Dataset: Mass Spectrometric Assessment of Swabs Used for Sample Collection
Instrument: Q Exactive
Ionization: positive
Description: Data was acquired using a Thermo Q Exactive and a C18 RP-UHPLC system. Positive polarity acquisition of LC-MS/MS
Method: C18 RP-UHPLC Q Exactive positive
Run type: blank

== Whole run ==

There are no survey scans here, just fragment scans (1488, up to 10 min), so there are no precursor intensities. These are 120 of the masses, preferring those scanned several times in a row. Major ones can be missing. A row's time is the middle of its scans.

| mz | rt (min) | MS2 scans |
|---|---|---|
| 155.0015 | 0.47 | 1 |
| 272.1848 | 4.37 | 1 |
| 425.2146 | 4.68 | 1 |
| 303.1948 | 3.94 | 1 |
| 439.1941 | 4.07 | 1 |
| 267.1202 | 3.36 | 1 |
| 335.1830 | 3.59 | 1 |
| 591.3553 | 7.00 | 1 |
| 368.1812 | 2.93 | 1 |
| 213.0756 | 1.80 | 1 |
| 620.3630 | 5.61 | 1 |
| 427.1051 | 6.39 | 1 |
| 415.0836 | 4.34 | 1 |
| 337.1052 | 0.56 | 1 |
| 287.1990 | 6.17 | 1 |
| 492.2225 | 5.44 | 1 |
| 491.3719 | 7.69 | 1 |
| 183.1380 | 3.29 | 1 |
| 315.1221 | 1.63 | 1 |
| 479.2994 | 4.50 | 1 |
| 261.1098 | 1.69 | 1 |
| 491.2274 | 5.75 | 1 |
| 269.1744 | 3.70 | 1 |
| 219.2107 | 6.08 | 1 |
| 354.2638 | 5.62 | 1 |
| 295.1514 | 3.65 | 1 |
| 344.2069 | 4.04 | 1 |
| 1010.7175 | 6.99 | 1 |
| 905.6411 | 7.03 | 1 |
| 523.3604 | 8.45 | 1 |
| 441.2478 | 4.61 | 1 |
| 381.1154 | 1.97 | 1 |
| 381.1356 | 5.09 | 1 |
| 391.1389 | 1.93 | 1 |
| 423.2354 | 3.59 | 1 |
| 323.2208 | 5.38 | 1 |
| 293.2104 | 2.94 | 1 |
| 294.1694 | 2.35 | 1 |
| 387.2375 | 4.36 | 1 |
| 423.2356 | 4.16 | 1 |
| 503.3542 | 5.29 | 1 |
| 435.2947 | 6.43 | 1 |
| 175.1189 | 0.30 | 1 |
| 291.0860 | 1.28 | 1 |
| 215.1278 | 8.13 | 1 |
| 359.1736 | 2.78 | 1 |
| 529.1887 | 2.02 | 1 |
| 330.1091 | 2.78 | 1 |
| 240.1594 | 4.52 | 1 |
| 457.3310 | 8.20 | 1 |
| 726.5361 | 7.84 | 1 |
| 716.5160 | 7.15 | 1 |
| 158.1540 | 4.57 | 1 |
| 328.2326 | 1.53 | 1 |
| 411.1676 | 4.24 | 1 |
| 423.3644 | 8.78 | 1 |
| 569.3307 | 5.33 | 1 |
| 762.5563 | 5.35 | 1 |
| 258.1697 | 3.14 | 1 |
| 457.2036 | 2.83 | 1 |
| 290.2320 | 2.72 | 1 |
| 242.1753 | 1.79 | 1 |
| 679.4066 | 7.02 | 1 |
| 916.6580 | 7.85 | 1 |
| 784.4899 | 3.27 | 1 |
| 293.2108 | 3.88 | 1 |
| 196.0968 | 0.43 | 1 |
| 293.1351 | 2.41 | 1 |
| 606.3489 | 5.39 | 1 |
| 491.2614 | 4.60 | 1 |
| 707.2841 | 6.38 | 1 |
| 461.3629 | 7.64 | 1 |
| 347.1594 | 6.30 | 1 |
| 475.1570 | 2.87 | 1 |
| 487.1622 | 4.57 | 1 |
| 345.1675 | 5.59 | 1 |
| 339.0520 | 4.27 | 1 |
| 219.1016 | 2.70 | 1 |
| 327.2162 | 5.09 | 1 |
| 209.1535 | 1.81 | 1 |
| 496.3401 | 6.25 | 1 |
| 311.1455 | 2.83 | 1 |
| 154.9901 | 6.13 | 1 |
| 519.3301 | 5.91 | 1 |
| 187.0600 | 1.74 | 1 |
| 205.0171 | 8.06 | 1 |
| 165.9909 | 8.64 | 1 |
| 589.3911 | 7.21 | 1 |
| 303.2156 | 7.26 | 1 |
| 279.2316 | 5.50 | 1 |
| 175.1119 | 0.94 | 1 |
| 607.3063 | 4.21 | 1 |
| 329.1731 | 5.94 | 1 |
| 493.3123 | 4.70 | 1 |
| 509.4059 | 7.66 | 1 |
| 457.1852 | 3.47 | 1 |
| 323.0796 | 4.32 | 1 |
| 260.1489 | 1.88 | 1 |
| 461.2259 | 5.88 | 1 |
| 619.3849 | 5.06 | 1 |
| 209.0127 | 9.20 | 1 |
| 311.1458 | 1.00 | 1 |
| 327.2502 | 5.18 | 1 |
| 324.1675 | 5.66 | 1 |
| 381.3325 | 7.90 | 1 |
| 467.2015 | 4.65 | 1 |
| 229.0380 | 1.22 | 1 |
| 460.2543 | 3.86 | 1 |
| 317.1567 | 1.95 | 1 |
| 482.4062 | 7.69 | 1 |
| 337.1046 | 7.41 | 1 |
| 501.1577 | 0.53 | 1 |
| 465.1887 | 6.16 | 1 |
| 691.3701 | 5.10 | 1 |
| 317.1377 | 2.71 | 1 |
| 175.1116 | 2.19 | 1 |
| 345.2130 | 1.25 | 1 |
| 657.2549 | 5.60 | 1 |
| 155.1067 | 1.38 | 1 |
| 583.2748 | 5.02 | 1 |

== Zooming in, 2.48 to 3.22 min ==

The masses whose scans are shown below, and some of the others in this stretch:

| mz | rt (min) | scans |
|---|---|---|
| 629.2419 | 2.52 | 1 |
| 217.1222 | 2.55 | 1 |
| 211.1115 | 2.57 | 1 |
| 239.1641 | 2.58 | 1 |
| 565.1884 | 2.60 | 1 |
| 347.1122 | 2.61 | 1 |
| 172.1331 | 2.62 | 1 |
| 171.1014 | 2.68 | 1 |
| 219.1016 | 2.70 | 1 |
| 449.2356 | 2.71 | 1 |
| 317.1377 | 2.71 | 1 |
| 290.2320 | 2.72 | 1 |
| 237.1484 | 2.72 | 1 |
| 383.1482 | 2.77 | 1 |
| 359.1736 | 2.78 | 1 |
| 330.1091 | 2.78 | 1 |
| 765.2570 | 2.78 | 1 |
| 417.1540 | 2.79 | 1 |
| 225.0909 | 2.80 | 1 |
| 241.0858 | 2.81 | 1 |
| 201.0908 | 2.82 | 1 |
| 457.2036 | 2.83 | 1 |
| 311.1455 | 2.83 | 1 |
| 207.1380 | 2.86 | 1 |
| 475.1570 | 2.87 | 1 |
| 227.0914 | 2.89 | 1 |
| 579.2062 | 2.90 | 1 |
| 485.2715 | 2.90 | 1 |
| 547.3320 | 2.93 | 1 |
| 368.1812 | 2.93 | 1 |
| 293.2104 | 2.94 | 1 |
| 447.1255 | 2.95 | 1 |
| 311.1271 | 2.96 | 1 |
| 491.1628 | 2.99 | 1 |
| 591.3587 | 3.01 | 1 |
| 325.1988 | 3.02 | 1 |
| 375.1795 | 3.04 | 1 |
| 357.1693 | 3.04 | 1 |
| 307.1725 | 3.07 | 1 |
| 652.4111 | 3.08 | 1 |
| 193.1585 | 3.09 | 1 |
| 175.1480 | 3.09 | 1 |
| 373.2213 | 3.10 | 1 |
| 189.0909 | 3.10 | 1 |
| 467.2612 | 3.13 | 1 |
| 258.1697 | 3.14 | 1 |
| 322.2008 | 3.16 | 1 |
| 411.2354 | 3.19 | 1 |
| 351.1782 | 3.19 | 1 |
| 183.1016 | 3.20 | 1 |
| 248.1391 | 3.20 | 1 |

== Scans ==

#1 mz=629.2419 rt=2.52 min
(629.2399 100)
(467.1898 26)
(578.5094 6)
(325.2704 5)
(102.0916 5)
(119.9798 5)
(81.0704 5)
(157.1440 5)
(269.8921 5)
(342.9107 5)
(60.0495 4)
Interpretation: Losses from the precursor: C6H10O5 to 467.1898. Fragments with one fitting formula: 102.0916 C5H12NO+, 81.0704 C6H9+. Formula: undetermined. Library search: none.

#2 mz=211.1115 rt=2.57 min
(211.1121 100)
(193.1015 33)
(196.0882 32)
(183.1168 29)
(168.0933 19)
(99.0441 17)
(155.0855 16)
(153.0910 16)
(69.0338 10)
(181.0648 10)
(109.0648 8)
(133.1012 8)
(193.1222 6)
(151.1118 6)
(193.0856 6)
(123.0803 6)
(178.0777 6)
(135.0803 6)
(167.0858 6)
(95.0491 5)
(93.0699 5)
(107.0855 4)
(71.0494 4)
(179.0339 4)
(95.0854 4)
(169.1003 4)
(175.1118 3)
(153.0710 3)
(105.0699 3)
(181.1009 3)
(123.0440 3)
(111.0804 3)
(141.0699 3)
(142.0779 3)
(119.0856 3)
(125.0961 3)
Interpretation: The ion is C15H15O+. Confidence 1.00.
Fragment ions:
m/z 69.0338 C4H5O+ loss of C11H10
m/z 71.0494 C4H7O+ loss of C11H8
m/z 93.0699 C7H9+ loss of C8H6O
m/z 95.0491 C6H7O+ loss of C9H8
m/z 95.0854 C7H11+ loss of C8H4O
m/z 105.0699 C8H9+ loss of C7H6O
m/z 107.0855 C8H11+ loss of C7H4O
m/z 109.0648 C7H9O+ loss of C8H6
m/z 111.0804 C7H11O+ loss of C8H4
m/z 119.0856 C9H11+ loss of C6H4O
m/z 135.0803 C9H11O+ loss of C6H4
m/z 141.0699 C11H9+ loss of C4H6O
m/z 155.0855 C12H11+ loss of C3H4O
m/z 167.0858 C13H11+ loss of C2H4O
m/z 168.0933 C13H12+•
m/z 169.1003 C13H13+ loss of C2H2O
m/z 178.0777 C14H10+•
m/z 181.0648 C13H9O+ loss of C2H6
m/z 181.1009 C14H13+ loss of CH2O
m/z 183.1168 C14H15+ loss of CO
m/z 193.1015 C15H13+ loss of H2O
m/z 196.0882 C14H12O+•
m/z 211.1121 precursor

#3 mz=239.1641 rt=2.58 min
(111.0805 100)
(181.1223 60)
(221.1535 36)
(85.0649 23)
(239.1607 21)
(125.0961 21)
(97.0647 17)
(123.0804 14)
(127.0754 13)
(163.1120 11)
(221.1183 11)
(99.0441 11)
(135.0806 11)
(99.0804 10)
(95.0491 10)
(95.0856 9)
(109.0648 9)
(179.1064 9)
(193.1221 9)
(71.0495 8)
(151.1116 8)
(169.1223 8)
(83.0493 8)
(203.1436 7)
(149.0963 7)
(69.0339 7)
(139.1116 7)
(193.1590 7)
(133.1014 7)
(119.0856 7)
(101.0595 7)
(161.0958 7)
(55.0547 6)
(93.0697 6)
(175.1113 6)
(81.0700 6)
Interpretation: The ion is C14H23O3+. Confidence 0.99.
Fragment ions:
m/z 55.0547 C4H7+ loss of C10H16O3
m/z 69.0339 C4H5O+ loss of C10H18O2
m/z 71.0495 C4H7O+ loss of C10H16O2
m/z 81.0700 C6H9+ loss of C8H14O3
m/z 83.0493 C5H7O+ loss of C9H16O2
m/z 85.0649 C5H9O+ loss of C9H14O2
m/z 93.0697 C7H9+ loss of C7H14O3
m/z 95.0491 C6H7O+ loss of C8H16O2
m/z 95.0856 C7H11+ loss of C7H12O3
m/z 97.0647 C6H9O+ loss of C8H14O2
m/z 99.0441 C5H7O2+ loss of C9H16O
m/z 99.0804 C6H11O+ loss of C8H12O2
m/z 101.0595 C5H9O2+ loss of C9H14O
m/z 109.0648 C7H9O+ loss of C7H14O2
m/z 111.0805 C7H11O+ loss of C7H12O2
m/z 119.0856 C9H11+ loss of C5H12O3
m/z 127.0754 C7H11O2+ loss of C7H12O
m/z 133.1014 C10H13+ loss of C4H10O3
m/z 135.0806 C9H11O+ loss of C5H12O2
m/z 139.1116 C9H15O+ loss of C5H8O2
m/z 149.0963 C10H13O+ loss of C4H10O2
m/z 151.1116 C10H15O+ loss of C4H8O2
m/z 161.0958 C11H13O+
m/z 163.1120 C11H15O+ loss of C3H8O2
m/z 169.1223 C10H17O2+ loss of C4H6O
m/z 175.1113 C12H15O+
m/z 179.1064 C11H15O2+ loss of C3H8O
m/z 181.1223 C11H17O2+ loss of C3H6O
m/z 193.1221 C12H17O2+ loss of C2H6O
m/z 193.1590 C13H21O+ loss of CH2O2
m/z 203.1436 C14H19O+ loss of 2 H2O
m/z 221.1535 C14H21O2+ loss of H2O

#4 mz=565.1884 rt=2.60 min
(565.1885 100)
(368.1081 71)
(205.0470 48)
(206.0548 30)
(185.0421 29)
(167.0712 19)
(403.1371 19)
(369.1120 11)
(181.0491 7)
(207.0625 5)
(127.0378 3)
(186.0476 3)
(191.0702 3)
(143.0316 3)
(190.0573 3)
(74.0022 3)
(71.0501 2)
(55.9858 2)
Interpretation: Ion C25H34NaO13+, likely [M+Na]+ of C25H34O13; structure open. Confidence 0.98.
Fragment ions:
m/z 167.0712 C9H11O3+
m/z 181.0491 C9H9O4+
m/z 185.0421 C6H10NaO5+
m/z 191.0702 C11H11O3+
m/z 205.0470 C9H10NaO4+
m/z 206.0548 C9H11NaO4+•
m/z 207.0625 C9H12NaO4+
m/z 368.1081 C15H21NaO9+•
m/z 403.1371 C19H24NaO8+ loss of C6H10O5
m/z 565.1885 precursor

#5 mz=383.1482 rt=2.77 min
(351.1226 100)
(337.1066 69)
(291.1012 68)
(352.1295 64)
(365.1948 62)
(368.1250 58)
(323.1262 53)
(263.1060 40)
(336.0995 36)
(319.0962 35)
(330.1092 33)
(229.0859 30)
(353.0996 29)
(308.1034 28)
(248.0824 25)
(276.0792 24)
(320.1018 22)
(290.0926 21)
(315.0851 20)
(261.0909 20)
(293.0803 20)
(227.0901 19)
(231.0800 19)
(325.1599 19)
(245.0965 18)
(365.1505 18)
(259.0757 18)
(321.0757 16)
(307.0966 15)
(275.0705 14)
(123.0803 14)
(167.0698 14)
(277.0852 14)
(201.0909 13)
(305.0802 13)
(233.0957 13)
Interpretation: Losses from the precursor: CH4O to 351.1226, C2H6O to 337.1066, C5H8 to 315.0851. Formula candidates: C14H27N2O8S+, score 0.15. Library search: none.

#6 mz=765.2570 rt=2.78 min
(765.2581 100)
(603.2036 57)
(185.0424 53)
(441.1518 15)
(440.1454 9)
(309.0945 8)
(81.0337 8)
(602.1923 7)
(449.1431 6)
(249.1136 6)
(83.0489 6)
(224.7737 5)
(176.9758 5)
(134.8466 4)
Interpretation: Level 3: C34H46O18 | [M+Na]+ | Eleutheroside E or isomer | COc1cc(C2OCC3C(c4cc(OC)c(OC5OC(CO)C(O)C(O)C5O)c(OC)c4)OCC23)cc(OC)c1OC1OC(CO)C(O)C(O)C1O. Compound class: Lignans, neolignans and related compounds / Lignan glycosides.
Fragment ions:
m/z 185.0424 C6H10NaO5+
m/z 441.1518 C22H26NaO8+
m/z 603.2036 C28H36NaO13+ loss of C6H10O5
m/z 765.2581 precursor

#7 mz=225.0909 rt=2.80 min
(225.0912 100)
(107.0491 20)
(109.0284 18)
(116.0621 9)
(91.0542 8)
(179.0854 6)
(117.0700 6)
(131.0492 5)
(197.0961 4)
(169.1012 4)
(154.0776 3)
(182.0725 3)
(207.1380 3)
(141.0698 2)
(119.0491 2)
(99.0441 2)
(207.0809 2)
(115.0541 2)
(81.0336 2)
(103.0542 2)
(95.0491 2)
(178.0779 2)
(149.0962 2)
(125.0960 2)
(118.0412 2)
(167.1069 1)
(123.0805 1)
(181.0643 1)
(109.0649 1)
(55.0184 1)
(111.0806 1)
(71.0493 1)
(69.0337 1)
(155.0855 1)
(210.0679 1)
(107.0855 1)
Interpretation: The ion is C15H13O2+. Confidence 1.00.
Fragment ions:
m/z 55.0184 C3H3O+ loss of C12H10O
m/z 69.0337 C4H5O+ loss of C11H8O
m/z 71.0493 C4H7O+ loss of C11H6O
m/z 81.0336 C5H5O+ loss of C10H8O
m/z 91.0542 C7H7+ loss of C8H6O2
m/z 95.0491 C6H7O+ loss of C9H6O
m/z 99.0441 C5H7O2+ loss of C10H6
m/z 103.0542 C8H7+ loss of C7H6O2
m/z 107.0491 C7H7O+ loss of C8H6O
m/z 109.0284 C6H5O2+ loss of C9H8
m/z 109.0649 C7H9O+ loss of C8H4O
m/z 115.0541 C9H7+ loss of C6H6O2
m/z 116.0621 C9H8+•
m/z 117.0700 C9H9+ loss of C6H4O2
m/z 119.0491 C8H7O+ loss of C7H6O
m/z 131.0492 C9H7O+ loss of C6H6O
m/z 141.0698 C11H9+ loss of C4H4O2
m/z 154.0776 C12H10+•
m/z 155.0855 C12H11+ loss of C3H2O2
m/z 169.1012 C13H13+ loss of C2O2
m/z 179.0854 C14H11+ loss of CH2O2
m/z 181.0643 C13H9O+ loss of C2H4O
m/z 182.0725 C13H10O+•
m/z 197.0961 C14H13O+ loss of CO
m/z 207.0809 C15H11O+ loss of H2O
m/z 225.0912 precursor

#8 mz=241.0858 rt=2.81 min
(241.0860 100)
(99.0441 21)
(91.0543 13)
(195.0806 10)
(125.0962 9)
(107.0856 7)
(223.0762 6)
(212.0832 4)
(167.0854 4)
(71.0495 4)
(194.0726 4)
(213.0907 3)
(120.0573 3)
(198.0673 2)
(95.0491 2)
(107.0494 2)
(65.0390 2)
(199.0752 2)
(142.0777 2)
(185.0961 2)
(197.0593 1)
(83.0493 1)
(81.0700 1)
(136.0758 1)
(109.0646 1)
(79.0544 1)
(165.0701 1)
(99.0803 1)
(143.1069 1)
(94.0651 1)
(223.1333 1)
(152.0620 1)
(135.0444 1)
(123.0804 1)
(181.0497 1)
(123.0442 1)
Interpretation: The ion is C15H13O3+. Confidence 1.00.
Fragment ions:
m/z 65.0390 C5H5+ loss of C10H8O3
m/z 71.0495 C4H7O+ loss of C11H6O2
m/z 79.0544 C6H7+ loss of C9H6O3
m/z 83.0493 C5H7O+ loss of C10H6O2
m/z 91.0543 C7H7+ loss of C8H6O3
m/z 95.0491 C6H7O+ loss of C9H6O2
m/z 99.0441 C5H7O2+ loss of C10H6O
m/z 107.0494 C7H7O+ loss of C8H6O2
m/z 109.0646 C7H9O+ loss of C8H4O2
m/z 120.0573 C8H8O+•
m/z 123.0442 C7H7O2+ loss of C8H6O
m/z 135.0444 C8H7O2+ loss of C7H6O
m/z 165.0701 C13H9+ loss of C2H4O3
m/z 167.0854 C13H11+ loss of C2H2O3
m/z 185.0961 C13H13O+ loss of C2O2
m/z 194.0726 C14H10O+•
m/z 195.0806 C14H11O+ loss of CH2O2
m/z 197.0593 C13H9O2+ loss of C2H4O
m/z 198.0673 C13H10O2+•
m/z 199.0752 C13H11O2+ loss of C2H2O
m/z 212.0832 C14H12O2+•
m/z 213.0907 C14H13O2+ loss of CO
m/z 223.0762 C15H11O2+ loss of H2O
m/z 241.0860 precursor

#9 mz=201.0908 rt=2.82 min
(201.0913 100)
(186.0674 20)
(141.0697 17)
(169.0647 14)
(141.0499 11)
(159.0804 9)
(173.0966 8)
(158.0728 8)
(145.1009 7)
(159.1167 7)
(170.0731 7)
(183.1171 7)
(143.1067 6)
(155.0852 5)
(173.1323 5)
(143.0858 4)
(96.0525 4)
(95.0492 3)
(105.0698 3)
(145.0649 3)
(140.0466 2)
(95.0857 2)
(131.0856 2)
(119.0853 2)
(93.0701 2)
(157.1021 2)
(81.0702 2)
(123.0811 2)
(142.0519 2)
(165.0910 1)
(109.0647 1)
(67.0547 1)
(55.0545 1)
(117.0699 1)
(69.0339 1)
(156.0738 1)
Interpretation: The ion is C13H13O2+. Confidence 0.99.
Fragment ions:
m/z 55.0545 C4H7+ loss of C9H6O2
m/z 67.0547 C5H7+ loss of C8H6O2
m/z 69.0339 C4H5O+ loss of C9H8O
m/z 81.0702 C6H9+ loss of C7H4O2
m/z 93.0701 C7H9+ loss of C6H4O2
m/z 95.0492 C6H7O+ loss of C7H6O
m/z 105.0698 C8H9+ loss of C5H4O2
m/z 109.0647 C7H9O+ loss of C6H4O
m/z 117.0699 C9H9+ loss of C4H4O2
m/z 119.0853 C9H11+ loss of C4H2O2
m/z 131.0856 C10H11+ loss of C3H2O2
m/z 141.0697 C11H9+ loss of C2H4O2
m/z 143.0858 C11H11+ loss of C2H2O2
m/z 145.0649 C10H9O+ loss of C3H4O
m/z 145.1009 C11H13+ loss of C2O2
m/z 155.0852 C12H11+ loss of CH2O2
m/z 157.1021 C12H13+ loss of CO2
m/z 158.0728 C11H10O+•
m/z 159.0804 C11H11O+ loss of C2H2O
m/z 169.0647 C12H9O+ loss of CH4O
m/z 170.0731 C12H10O+•
m/z 173.0966 C12H13O+ loss of CO
m/z 186.0674 C12H10O2+•
m/z 201.0913 precursor

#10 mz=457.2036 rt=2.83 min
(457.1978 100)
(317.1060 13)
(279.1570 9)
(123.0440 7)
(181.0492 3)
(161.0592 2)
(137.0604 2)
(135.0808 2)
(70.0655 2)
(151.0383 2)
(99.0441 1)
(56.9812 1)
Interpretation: Fragments with one fitting formula: 137.0604 C8H9O2+, 135.0808 C9H11O+, 123.0440 C7H7O2+, 99.0441 C5H7O2+, 70.0655 C4H8N+. Commonly read as 70.0655 (proline immonium), though other structures fit. Formula: undetermined. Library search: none.

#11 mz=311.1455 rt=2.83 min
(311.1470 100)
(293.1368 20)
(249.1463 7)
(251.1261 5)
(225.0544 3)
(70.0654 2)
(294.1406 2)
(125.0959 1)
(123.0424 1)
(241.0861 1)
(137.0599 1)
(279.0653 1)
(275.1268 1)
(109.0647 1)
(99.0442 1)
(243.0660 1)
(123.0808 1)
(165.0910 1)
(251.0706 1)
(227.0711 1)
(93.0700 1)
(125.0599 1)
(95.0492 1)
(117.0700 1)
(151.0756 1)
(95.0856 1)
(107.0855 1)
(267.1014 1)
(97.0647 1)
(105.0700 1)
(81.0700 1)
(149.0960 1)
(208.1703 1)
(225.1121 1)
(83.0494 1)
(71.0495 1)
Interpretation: Ion C14H24NaO6+, likely [M+Na]+ of C14H24O6; structure open. Confidence 0.93.
Fragment ions:
m/z 93.0700 C7H9+
m/z 95.0492 C6H7O+
m/z 95.0856 C7H11+
m/z 99.0442 C5H7O2+
m/z 107.0855 C8H11+
m/z 109.0647 C7H9O+
m/z 117.0700 C9H9+
m/z 123.0424 C5H8NaO2+ loss of C9H16O4
m/z 125.0599 C7H9O2+ loss of C7H15NaO4
m/z 137.0599 C8H9O2+
m/z 151.0756 C9H11O2+
m/z 165.0910 C10H13O2+
m/z 249.1463 C13H22NaO3+ loss of CH2O3
m/z 251.1261 C12H20NaO4+ loss of C2H4O2
m/z 293.1368 C14H22NaO5+ loss of H2O
m/z 311.1470 precursor

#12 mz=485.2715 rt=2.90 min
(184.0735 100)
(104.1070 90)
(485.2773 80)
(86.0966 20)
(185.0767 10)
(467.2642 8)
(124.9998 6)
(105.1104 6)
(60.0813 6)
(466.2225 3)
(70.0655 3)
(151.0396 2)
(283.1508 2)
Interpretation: Fragments with one fitting formula: 104.1070 C5H14NO+, 86.0966 C5H12N+, 60.0813 C3H10N+. Commonly read as 104.1070 (choline), though other structures fit. Formula: undetermined. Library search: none.

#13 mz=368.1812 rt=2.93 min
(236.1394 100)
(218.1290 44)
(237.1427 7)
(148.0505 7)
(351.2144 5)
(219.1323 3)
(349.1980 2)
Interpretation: Ion C17H26N3O6+, likely [M+H]+ of C17H25N3O6; structure open. Confidence 0.93. Class: Pyrimidine nucleosides.
Ranked candidates for C17H25N3O6 [M+H]+:
CCCCCC(O)c1cnc2ccn(C3OC(CO)C(O)C3O)c(=O)n12 (in silico) 0.15
something else 0.85
Fragment ions:
m/z 148.0505 C7H6N3O+
m/z 218.1290 C12H16N3O+ loss of C5H10O5
m/z 236.1394 C12H18N3O2+ loss of C5H8O4

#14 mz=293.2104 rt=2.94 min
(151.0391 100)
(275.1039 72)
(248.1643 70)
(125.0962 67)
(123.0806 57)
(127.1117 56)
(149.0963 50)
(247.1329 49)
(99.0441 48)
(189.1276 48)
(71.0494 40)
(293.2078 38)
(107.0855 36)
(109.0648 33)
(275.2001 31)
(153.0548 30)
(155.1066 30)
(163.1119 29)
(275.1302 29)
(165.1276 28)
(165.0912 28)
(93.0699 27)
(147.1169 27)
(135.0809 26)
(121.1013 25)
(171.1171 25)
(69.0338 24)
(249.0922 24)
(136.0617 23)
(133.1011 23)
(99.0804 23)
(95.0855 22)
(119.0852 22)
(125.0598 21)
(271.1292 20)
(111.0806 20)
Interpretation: Ion C18H29O3+, likely [M+H]+ of C18H28O3; structure open. Confidence 0.86.
Fragment ions:
m/z 69.0338 C4H5O+
m/z 71.0494 C4H7O+
m/z 93.0699 C7H9+
m/z 95.0855 C7H11+ loss of C11H18O3
m/z 99.0441 C5H7O2+ loss of C13H22O
m/z 99.0804 C6H11O+ loss of C12H18O2
m/z 107.0855 C8H11+ loss of C10H18O3
m/z 109.0648 C7H9O+ loss of C11H20O2
m/z 111.0806 C7H11O+ loss of C11H18O2
m/z 119.0852 C9H11+ loss of C9H18O3
m/z 121.1013 C9H13+ loss of C9H16O3
m/z 125.0598 C7H9O2+ loss of C11H20O
m/z 127.1117 C8H15O+ loss of C10H14O2
m/z 133.1011 C10H13+ loss of C8H16O3
m/z 135.0809 C9H11O+ loss of C9H18O2
m/z 147.1169 C11H15+ loss of C7H14O3
m/z 149.0963 C10H13O+ loss of C8H16O2
m/z 151.0391 C8H7O3+ loss of C10H22
m/z 153.0548 C8H9O3+ loss of C10H20
m/z 155.1066 C9H15O2+ loss of C9H14O
m/z 163.1119 C11H15O+ loss of C7H14O2
m/z 165.0912 C10H13O2+ loss of C8H16O
m/z 165.1276 C11H17O+ loss of C7H12O2
m/z 189.1276 C13H17O+ loss of C5H12O2
m/z 275.2001 C18H27O2+ loss of H2O
m/z 293.2078 precursor

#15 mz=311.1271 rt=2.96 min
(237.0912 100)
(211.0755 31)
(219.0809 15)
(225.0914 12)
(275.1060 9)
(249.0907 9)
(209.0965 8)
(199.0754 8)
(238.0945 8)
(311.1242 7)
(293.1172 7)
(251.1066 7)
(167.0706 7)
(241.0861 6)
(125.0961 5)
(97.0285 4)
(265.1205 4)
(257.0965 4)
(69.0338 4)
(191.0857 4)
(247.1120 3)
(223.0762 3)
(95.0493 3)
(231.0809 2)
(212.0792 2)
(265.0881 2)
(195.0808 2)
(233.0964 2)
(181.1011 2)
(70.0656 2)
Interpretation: The ion is C19H19O4+. Confidence 1.00.
Fragment ions:
m/z 97.0285 C5H5O2+
m/z 167.0706 C9H11O3+ loss of C10H8O
m/z 199.0754 C13H11O2+ loss of C6H8O2
m/z 209.0965 C15H13O+ loss of C4H6O3
m/z 211.0755 C14H11O2+ loss of C5H8O2
m/z 219.0809 C16H11O+ loss of C3H8O3
m/z 225.0914 C15H13O2+ loss of C4H6O2
m/z 237.0912 C16H13O2+ loss of C3H6O2
m/z 241.0861 C15H13O3+ loss of C4H6O
m/z 249.0907 C17H13O2+ loss of C2H6O2
m/z 251.1066 C17H15O2+ loss of C2H4O2
m/z 275.1060 C19H15O2+ loss of 2 H2O
m/z 293.1172 C19H17O3+ loss of H2O
m/z 311.1242 precursor

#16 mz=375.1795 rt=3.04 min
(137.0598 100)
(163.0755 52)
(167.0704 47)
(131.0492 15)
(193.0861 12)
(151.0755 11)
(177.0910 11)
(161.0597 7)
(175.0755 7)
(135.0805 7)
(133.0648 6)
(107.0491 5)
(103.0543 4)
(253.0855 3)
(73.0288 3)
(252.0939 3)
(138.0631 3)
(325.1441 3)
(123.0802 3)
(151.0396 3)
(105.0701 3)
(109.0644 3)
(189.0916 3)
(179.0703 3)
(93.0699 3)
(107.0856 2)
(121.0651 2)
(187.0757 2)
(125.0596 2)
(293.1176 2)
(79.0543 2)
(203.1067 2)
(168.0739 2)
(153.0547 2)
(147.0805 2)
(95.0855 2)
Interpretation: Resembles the [M+H-H2O]+ spectrum of Secoisolariciresinol (COc1cc(CC(CO)C(CO)Cc2ccc(O)c(OC)c2)ccc1O, m/z 345.1697); the precursor differs by +CH2O. Ion formula C21H27O6+. The scaffold is a hypothesis.
Fragment ions:
m/z 79.0543 C6H7+
m/z 103.0543 C8H7+
m/z 105.0701 C8H9+
m/z 107.0491 C7H7O+
m/z 109.0644 C7H9O+
m/z 121.0651 C8H9O+
m/z 131.0492 C9H7O+
m/z 133.0648 C9H9O+
m/z 135.0805 C9H11O+
m/z 137.0598 C8H9O2+
m/z 147.0805 C10H11O+
m/z 151.0755 C9H11O2+
m/z 161.0597 C10H9O2+
m/z 163.0755 C10H11O2+
m/z 167.0704 C9H11O3+
m/z 175.0755 C11H11O2+
m/z 177.0910 C11H13O2+ loss of C10H14O4
m/z 179.0703 C10H11O3+ loss of C11H16O3
m/z 187.0757 C12H11O2+ loss of C9H16O4
m/z 189.0916 C12H13O2+ loss of C9H14O4
m/z 193.0861 C11H13O3+ loss of C10H14O3
m/z 203.1067 C13H15O2+ loss of C8H12O4
m/z 293.1176 C19H17O3+
m/z 325.1441 C20H21O4+

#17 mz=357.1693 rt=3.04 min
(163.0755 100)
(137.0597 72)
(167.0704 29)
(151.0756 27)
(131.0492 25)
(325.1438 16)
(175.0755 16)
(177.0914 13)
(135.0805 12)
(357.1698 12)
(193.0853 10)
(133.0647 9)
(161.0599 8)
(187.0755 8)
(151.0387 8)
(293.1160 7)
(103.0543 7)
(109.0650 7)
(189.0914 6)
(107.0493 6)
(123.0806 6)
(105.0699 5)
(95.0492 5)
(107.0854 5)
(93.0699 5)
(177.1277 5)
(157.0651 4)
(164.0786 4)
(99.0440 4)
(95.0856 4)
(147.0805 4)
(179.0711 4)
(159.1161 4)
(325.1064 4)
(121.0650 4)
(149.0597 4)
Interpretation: Level 3: related to the [M+H-2H2O]+ ion of Secoisolariciresinol, COc1cc(CC(CO)C(CO)Cc2ccc(O)c(OC)c2)ccc1O, with +CH2O (+30.0106 Da). Ion formula C21H25O5+. The formula is firmer than the structure.
Fragment ions:
m/z 103.0543 C8H7+
m/z 105.0699 C8H9+
m/z 107.0493 C7H7O+
m/z 109.0650 C7H9O+
m/z 121.0650 C8H9O+
m/z 131.0492 C9H7O+
m/z 133.0647 C9H9O+
m/z 135.0805 C9H11O+
m/z 137.0597 C8H9O2+
m/z 147.0805 C10H11O+
m/z 149.0597 C9H9O2+
m/z 151.0756 C9H11O2+
m/z 157.0651 C11H9O+
m/z 161.0599 C10H9O2+ loss of C11H16O3
m/z 163.0755 C10H11O2+ loss of C11H14O3
m/z 167.0704 C9H11O3+ loss of C12H14O2
m/z 175.0755 C11H11O2+ loss of C10H14O3
m/z 177.0914 C11H13O2+ loss of C10H12O3
m/z 179.0711 C10H11O3+ loss of C11H14O2
m/z 187.0755 C12H11O2+ loss of C9H14O3
m/z 189.0914 C12H13O2+ loss of C9H12O3
m/z 193.0853 C11H13O3+ loss of C10H12O2
m/z 325.1438 C20H21O4+ loss of CH4O
m/z 357.1698 precursor

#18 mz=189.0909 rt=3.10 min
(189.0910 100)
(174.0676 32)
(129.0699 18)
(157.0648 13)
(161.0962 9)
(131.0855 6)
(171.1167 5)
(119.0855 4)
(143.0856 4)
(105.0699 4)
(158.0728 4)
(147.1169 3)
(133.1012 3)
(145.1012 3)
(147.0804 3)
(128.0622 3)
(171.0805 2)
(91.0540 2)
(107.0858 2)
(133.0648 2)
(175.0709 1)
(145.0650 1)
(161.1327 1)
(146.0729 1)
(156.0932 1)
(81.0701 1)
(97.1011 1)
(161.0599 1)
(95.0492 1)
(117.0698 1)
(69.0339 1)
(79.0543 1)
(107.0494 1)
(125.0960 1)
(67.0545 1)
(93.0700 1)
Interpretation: The ion is C12H13O2+. Confidence 1.00.
Fragment ions:
m/z 91.0540 C7H7+ loss of C5H6O2
m/z 105.0699 C8H9+ loss of C4H4O2
m/z 107.0858 C8H11+ loss of C4H2O2
m/z 119.0855 C9H11+ loss of C3H2O2
m/z 129.0699 C10H9+ loss of C2H4O2
m/z 131.0855 C10H11+ loss of C2H2O2
m/z 133.0648 C9H9O+ loss of C3H4O
m/z 133.1012 C10H13+ loss of C2O2
m/z 143.0856 C11H11+ loss of CH2O2
m/z 145.0650 C10H9O+ loss of C2H4O
m/z 145.1012 C11H13+ loss of CO2
m/z 147.0804 C10H11O+ loss of C2H2O
m/z 157.0648 C11H9O+ loss of CH4O
m/z 158.0728 C11H10O+•
m/z 161.0962 C11H13O+ loss of CO
m/z 171.0805 C12H11O+ loss of H2O
m/z 174.0676 C11H10O2+•
m/z 189.0910 precursor

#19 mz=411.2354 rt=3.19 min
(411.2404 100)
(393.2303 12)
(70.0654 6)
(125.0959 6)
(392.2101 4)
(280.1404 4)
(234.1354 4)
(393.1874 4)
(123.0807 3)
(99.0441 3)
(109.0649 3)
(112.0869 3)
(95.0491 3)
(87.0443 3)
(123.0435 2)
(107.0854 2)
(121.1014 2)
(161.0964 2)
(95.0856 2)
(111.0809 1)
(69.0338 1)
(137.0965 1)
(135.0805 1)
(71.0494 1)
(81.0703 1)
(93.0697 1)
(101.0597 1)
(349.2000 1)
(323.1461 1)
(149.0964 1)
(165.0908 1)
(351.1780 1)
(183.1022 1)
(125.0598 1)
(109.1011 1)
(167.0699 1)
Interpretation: Fragments with one fitting formula: 149.0964 C10H13O+, 137.0965 C9H13O+, 135.0805 C9H11O+, 125.0598 C7H9O2+, 121.1014 C9H13+, 112.0869 C5H10N3+, 111.0809 C7H11O+, 109.1011 C8H13+, 109.0649 C7H9O+, 107.0854 C8H11+, 101.0597 C5H9O2+, 99.0441 C5H7O2+, 95.0856 C7H11+, 95.0491 C6H7O+, 93.0697 C7H9+, 87.0443 C4H7O2+, 81.0703 C6H9+, 71.0494 C4H7O+, 70.0654 C4H8N+, 69.0338 C4H5O+. Commonly read as 70.0654 (proline immonium), though other structures fit. Formula: undetermined. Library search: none.

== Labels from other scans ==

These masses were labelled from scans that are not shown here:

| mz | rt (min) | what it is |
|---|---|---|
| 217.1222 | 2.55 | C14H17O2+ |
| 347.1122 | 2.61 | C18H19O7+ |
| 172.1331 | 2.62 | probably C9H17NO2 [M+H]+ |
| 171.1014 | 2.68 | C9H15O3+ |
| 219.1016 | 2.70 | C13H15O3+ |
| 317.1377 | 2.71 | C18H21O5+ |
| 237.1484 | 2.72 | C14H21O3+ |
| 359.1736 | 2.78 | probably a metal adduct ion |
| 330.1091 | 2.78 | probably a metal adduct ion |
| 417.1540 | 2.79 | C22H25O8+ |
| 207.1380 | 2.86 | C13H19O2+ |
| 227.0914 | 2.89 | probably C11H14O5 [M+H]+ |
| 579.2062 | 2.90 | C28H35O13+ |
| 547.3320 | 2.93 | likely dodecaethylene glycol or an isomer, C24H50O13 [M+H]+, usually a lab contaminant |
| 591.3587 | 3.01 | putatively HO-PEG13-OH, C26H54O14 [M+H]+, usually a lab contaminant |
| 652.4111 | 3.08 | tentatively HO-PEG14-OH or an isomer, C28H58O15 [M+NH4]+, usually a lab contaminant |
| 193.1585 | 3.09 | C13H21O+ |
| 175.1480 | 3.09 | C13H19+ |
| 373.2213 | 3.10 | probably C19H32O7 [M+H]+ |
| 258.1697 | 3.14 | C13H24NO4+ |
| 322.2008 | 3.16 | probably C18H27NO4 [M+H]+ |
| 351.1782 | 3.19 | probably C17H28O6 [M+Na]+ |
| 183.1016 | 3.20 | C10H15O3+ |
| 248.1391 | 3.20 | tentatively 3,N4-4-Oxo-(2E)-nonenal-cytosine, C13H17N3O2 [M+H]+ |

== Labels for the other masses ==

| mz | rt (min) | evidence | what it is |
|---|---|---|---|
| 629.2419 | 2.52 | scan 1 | unassigned |
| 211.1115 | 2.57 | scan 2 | C15H15O+ |
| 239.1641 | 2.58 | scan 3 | C14H23O3+ |
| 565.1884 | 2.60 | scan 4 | probably C25H34O13 [M+Na]+ |
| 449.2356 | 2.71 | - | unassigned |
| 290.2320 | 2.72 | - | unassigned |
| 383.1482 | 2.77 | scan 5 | unassigned |
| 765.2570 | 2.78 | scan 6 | tentatively Eleutheroside E or an isomer, C34H46O18 [M+Na]+ |
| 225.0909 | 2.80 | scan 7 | C15H13O2+ |
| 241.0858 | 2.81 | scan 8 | C15H13O3+ |
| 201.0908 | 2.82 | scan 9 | C13H13O2+ |
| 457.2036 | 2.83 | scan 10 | unassigned |
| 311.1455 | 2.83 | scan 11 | probably C14H24O6 [M+Na]+ |
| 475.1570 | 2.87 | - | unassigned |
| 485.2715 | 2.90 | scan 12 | unassigned |
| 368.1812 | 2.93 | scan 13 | probably C17H25N3O6 [M+H]+ |
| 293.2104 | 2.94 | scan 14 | probably C18H28O3 [M+H]+ |
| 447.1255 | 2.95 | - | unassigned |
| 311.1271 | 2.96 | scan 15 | C19H19O4+ |
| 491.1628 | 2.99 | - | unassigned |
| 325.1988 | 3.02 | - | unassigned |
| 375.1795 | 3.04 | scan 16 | C21H27O6+ |
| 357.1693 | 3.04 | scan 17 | C21H25O5+ |
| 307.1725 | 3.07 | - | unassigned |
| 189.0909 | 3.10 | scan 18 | C12H13O2+ |
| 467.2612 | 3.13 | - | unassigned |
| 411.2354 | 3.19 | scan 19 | unassigned |